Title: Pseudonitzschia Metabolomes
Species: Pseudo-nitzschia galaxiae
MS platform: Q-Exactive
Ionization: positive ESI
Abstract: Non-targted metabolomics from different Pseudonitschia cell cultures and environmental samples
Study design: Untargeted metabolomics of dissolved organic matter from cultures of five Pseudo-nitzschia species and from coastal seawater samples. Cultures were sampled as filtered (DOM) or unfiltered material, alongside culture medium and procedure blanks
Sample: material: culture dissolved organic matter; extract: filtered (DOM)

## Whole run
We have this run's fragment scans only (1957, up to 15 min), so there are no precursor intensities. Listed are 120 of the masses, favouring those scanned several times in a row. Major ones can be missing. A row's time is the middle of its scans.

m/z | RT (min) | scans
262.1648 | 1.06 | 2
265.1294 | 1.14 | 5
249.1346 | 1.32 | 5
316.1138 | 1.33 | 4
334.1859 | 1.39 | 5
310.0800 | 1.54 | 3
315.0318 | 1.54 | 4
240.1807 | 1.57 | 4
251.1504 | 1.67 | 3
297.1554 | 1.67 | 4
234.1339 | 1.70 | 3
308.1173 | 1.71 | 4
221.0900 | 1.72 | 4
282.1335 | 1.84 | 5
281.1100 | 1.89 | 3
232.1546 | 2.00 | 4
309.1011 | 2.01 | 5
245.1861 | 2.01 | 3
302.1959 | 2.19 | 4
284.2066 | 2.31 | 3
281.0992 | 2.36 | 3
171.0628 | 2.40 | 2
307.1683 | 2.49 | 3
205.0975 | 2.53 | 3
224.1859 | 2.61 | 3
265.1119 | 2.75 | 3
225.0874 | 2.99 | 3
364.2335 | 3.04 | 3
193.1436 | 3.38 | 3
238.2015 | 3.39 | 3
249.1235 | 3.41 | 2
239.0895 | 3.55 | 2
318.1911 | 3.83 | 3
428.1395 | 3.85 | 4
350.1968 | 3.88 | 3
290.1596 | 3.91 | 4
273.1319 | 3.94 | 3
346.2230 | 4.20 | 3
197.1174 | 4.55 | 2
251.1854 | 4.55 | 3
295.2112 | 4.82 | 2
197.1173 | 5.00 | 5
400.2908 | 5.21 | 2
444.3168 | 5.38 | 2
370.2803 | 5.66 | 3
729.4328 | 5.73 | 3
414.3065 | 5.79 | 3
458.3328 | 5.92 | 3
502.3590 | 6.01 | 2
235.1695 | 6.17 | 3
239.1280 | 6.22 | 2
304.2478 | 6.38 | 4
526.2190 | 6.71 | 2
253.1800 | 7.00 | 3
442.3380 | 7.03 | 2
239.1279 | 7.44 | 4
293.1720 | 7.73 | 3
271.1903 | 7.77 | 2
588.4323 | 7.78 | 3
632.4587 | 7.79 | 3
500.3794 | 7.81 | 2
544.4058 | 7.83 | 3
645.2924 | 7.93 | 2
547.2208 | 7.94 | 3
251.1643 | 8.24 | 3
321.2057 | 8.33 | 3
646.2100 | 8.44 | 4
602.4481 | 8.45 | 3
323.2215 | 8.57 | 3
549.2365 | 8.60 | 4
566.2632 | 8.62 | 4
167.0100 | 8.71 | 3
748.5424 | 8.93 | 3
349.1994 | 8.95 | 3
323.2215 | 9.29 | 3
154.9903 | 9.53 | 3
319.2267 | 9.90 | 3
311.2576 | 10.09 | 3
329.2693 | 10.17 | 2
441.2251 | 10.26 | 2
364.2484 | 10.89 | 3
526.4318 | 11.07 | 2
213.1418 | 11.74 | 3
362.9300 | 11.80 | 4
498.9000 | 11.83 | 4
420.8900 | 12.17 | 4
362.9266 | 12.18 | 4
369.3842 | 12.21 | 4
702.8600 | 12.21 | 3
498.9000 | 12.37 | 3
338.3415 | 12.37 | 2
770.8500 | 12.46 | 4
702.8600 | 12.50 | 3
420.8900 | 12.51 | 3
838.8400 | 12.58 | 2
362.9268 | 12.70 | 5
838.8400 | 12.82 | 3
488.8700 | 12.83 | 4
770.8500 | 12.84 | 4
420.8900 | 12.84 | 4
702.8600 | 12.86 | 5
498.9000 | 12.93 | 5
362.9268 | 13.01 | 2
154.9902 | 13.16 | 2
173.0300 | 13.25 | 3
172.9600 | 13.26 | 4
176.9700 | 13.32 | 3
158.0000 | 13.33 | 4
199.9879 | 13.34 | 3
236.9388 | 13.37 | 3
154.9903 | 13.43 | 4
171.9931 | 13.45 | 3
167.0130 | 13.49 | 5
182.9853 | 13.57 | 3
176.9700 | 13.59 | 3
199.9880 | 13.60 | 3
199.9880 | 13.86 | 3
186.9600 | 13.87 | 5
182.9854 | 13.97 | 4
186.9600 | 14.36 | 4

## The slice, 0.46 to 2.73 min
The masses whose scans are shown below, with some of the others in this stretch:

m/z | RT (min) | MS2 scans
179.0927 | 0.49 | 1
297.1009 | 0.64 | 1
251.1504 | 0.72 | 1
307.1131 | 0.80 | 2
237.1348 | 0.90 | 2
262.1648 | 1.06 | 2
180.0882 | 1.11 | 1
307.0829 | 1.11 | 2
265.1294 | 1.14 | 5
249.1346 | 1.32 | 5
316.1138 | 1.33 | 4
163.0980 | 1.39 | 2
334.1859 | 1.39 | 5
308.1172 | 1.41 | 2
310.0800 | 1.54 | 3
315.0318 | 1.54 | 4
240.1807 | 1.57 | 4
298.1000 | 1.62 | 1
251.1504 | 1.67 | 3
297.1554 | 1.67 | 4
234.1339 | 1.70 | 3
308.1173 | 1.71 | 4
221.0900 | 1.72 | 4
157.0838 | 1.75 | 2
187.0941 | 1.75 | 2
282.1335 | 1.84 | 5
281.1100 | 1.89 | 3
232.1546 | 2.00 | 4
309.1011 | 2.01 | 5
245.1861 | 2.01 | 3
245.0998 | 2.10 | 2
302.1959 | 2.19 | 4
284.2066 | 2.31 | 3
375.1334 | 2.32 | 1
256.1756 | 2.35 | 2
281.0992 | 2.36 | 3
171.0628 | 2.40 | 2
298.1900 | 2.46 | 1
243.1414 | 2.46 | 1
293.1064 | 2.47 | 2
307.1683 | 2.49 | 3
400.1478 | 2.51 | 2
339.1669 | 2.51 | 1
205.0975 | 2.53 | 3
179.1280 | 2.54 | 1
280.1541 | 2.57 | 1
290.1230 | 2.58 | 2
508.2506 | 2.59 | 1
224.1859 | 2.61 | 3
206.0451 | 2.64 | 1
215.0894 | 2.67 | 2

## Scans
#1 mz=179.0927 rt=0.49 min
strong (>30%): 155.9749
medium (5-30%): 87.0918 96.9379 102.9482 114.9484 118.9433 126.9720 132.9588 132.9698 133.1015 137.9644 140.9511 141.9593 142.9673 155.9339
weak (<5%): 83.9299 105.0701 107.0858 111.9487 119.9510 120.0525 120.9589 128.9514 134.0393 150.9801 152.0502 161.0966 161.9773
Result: Likely inorganic or metal-containing ion.

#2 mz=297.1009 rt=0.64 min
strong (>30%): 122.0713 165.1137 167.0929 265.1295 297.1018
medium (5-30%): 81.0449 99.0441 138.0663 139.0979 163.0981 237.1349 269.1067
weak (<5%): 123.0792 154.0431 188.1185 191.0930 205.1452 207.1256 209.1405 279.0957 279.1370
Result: Low-mass fragments fit 167.0929 C7H11N4O+, 165.1137 C8H13N4+, 163.0981 C8H11N4+, 139.0979 C6H11N4+, 138.0663 C6H8N3O+, 122.0713 C6H8N3+, 99.0441 C5H7O2+, 81.0449 C4H5N2+. Candidate ion formulas, none certain: C12H17N4O3S+, score 0.19.

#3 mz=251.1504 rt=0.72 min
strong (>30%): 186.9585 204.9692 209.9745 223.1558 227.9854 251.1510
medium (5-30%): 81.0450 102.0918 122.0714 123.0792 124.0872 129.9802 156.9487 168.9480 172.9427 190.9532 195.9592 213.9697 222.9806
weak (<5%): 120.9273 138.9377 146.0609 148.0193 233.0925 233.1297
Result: Tentative composition C12H19N4O2+. This scan alone may not settle the call. Much of the strong signal is not assigned to this ion.

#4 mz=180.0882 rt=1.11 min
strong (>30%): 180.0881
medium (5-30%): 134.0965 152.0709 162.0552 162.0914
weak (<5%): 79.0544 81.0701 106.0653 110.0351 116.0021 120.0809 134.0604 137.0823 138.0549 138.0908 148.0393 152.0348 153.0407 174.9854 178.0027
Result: Ion C7H10N5O+, likely [M+H]+ of C7H9N5O; structure open.

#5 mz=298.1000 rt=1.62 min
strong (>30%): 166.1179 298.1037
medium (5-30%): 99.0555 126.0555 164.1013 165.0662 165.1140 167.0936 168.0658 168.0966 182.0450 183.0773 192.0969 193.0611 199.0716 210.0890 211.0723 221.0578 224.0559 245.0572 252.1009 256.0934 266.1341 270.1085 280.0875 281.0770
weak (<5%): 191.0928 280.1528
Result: Low-mass fragments fit 168.0658 C8H10NO3+, 126.0555 C6H8NO2+, 99.0555 C4H7N2O+.

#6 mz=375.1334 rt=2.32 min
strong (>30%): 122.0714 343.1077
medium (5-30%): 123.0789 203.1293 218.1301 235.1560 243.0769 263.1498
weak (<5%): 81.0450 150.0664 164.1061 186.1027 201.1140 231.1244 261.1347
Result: Mass differences fit CH4O to 343.1077. Candidate ion formulas, none certain: C17H20ClN6O2+, score 0.62. If right, neutral C17H19ClN6O2, [M+H]+. Assuming C17H20ClN6O2+: assigned ions: 343.1077 C16H16ClN6O+, 263.1498 C13H19N4O2+, 203.1293 C11H15N4+, 122.0714 C6H8N3+, 81.0450 C4H5N2+.

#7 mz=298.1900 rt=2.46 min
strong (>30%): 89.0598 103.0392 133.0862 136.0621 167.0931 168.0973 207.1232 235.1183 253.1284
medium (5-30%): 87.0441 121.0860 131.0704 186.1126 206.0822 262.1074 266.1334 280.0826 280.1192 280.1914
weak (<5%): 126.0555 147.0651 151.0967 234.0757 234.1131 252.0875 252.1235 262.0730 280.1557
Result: Low-mass fragments fit 133.0862 C6H13O3+, 121.0860 C5H13O3+, 89.0598 C4H9O2+, 87.0441 C4H7O2+. Possible markers: 133.0862 (polyethylene glycol unit), 89.0598 (polyethylene glycol unit).

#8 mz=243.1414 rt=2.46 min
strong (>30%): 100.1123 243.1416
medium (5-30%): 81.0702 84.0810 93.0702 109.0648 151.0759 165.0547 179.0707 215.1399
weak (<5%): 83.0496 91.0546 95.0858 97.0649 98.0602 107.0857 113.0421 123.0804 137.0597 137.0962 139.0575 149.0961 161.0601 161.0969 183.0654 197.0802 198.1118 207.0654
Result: Low-mass fragments fit 137.0962 C9H13O+, 123.0804 C8H11O+, 109.0648 C7H9O+, 107.0857 C8H11+, 95.0858 C7H11+, 93.0702 C7H9+, 84.0810 C5H10N+, 81.0702 C6H9+. Possible markers: 84.0810 (lysine or pipecolate immonium).

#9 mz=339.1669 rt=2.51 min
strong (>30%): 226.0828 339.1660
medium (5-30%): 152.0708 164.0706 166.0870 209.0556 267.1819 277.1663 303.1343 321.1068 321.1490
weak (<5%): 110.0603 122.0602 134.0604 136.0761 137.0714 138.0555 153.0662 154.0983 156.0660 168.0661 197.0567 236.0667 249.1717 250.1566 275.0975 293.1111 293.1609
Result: Tentative composition C15H23N4O5+. This scan alone may not settle the call.
Peak formulas, by exact mass:
  110.0603 C6H8NO+
  134.0604 C8H8NO+
  136.0761 C8H10NO+
  137.0714 C7H9N2O+
  138.0555 C7H8NO2+
  152.0708 C8H10NO2+
  153.0662 C7H9N2O2+
  154.0983 C7H12N3O+
  156.0660 C7H10NO3+
  164.0706 C9H10NO2+
  166.0870 C9H12NO2+
  197.0567 C8H9N2O4+
  209.0556 C9H9N2O4+
  226.0828 C9H12N3O4+
  249.1717 C13H21N4O+ loss of C2H2O4
  267.1819 C13H23N4O2+ loss of C2O3
  277.1663 C14H21N4O2+ loss of CH2O3
  339.1660 C15H23N4O5+ precursor

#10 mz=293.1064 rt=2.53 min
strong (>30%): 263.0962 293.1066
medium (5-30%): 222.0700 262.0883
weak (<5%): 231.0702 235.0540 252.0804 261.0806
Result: Mass differences fit CH2O to 263.0962. Candidate ion formulas, none certain: C13H17N4O2S+, score 0.78. If right, neutral C13H16N4O2S, [M+H]+. Assuming C13H17N4O2S+: assigned product ions: 263.0962 C12H15N4OS+, 261.0806 C12H13N4OS+, 252.0804 C11H14N3O2S+, 235.0540 C11H11N2O2S+, 222.0700 C10H12N3OS+.

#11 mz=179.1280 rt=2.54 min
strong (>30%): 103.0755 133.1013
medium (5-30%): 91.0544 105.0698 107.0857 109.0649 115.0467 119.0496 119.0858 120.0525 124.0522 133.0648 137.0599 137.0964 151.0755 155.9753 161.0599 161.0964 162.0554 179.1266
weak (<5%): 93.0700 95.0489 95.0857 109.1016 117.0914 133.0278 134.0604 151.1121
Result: Ion C8H19O4+, likely [M+H]+ of C8H18O4; structure open.

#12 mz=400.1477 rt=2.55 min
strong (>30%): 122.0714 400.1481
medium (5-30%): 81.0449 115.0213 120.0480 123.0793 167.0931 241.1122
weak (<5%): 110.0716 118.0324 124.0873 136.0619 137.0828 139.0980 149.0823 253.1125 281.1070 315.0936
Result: Low-mass fragments fit 167.0931 C7H11N4O+, 122.0714 C6H8N3+, 81.0449 C4H5N2+.

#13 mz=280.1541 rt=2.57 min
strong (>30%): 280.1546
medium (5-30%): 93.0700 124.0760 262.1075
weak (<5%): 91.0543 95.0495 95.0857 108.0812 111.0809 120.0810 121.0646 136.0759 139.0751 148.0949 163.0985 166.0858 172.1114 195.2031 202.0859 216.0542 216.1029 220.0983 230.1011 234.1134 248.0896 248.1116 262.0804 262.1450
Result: Tentative composition C15H22NO4+.
Peak formulas, by exact mass:
  93.0700 C7H9+
  108.0812 C7H10N+
  121.0646 C8H9O+
  124.0760 C7H10NO+
  216.1029 C13H14NO2+
  234.1134 C13H16NO3+ loss of C2H6O
  262.1450 C15H20NO3+ loss of H2O
  280.1546 C15H22NO4+ precursor

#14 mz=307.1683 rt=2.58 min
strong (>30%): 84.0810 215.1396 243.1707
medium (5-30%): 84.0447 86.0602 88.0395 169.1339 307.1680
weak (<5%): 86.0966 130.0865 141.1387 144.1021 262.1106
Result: Candidate ion formulas, none certain: C13H27N2O4S+, score 0.78. If right, neutral C13H26N2O4S, [M+H]+. Assuming C13H27N2O4S+: assigned product ions: 262.1106 C11H20NO4S+, 243.1707 C12H23N2O3+, 215.1396 C10H19N2O3+, 169.1339 C9H17N2O+, 141.1387 C8H17N2+, 88.0395 C3H6NO2+, 86.0602 C4H8NO+, 84.0810 C5H10N+, 84.0447 C4H6NO+.

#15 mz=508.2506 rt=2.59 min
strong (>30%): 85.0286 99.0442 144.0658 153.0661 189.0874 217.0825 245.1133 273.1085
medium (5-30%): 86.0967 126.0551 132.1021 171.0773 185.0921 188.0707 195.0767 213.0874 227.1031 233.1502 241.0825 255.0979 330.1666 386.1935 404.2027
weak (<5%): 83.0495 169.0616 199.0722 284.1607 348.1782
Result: Low-mass fragments fit 153.0661 C7H9N2O2+, 144.0658 C6H10NO3+, 132.1021 C6H14NO2+, 126.0551 C6H8NO2+, 99.0442 C5H7O2+, 86.0967 C5H12N+, 85.0286 C4H5O2+. Possible markers: 86.0967 (leucine or isoleucine immonium).

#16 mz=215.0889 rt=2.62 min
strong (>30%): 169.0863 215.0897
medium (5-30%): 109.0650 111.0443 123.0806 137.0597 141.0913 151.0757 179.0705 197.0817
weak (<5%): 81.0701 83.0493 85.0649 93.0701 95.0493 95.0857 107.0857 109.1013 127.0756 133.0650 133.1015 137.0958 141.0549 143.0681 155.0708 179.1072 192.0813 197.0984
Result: Tentative composition C8H16NaO5+. This scan alone may not settle the call.

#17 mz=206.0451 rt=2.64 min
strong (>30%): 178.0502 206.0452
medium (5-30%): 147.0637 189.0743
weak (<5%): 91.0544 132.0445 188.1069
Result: [M+H]+ of C10H7NO4, probably xanthurenic acid, O=C(O)c1cc(O)c2cccc(O)c2n1.
Ranked candidates for C10H7NO4 [M+H]+:
  xanthurenic acid, O=C(O)c1cc(O)c2cccc(O)c2n1 (72%)
  something else (28%)
Peak formulas, by exact mass:
  132.0445 C8H6NO+ loss of C2H2O3
  178.0502 C9H8NO3+ loss of CO
  206.0452 C10H8NO4+ precursor

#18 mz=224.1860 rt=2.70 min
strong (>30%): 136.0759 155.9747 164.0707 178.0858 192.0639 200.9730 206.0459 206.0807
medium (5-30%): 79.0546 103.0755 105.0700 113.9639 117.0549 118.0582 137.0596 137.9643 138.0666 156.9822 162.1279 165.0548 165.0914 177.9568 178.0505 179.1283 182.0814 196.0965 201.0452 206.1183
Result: No annotation.

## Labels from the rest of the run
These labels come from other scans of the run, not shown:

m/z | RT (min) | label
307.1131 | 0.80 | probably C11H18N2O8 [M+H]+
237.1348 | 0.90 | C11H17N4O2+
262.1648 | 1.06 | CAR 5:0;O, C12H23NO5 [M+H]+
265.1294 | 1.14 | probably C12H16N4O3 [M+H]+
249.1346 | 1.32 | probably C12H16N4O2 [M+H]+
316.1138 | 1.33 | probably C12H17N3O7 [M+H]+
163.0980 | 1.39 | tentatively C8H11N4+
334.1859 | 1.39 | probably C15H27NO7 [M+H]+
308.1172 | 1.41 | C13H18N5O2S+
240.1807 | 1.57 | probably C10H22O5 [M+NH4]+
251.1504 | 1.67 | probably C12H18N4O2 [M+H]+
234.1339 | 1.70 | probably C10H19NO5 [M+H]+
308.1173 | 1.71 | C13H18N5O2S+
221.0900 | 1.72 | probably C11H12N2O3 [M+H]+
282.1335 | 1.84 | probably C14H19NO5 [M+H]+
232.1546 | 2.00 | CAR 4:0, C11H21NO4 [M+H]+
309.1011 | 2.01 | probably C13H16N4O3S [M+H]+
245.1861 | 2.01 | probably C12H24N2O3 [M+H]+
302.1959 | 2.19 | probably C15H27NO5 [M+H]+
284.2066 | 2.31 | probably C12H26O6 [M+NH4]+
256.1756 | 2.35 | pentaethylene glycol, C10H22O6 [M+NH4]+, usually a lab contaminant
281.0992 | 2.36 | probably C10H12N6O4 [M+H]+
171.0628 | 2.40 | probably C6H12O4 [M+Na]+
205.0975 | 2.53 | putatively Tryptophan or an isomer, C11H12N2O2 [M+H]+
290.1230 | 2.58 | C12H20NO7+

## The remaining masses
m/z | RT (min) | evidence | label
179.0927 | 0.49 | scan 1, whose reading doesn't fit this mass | unknown
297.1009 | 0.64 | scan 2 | unknown
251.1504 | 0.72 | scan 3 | tentatively C12H19N4O2+ (the spectrum may be mixed)
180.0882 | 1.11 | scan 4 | probably C7H9N5O [M+H]+
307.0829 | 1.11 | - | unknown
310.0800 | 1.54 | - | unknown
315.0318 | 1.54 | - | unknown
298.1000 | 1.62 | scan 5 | unknown
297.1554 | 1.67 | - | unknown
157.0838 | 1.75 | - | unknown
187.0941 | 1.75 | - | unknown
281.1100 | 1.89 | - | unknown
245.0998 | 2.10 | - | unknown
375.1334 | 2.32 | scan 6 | unknown
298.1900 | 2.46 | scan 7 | unknown
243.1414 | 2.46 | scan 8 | unknown
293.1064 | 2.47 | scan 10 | unknown
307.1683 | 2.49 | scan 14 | unknown
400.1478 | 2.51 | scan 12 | unknown
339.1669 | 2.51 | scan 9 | tentatively C15H23N4O5+
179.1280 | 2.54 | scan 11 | probably C8H18O4 [M+H]+
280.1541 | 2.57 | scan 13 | tentatively C15H22NO4+
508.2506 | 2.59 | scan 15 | unknown
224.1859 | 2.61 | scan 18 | unknown
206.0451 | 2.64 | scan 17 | likely xanthurenic acid, C10H7NO4 [M+H]+
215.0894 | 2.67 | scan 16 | tentatively C8H16NaO5+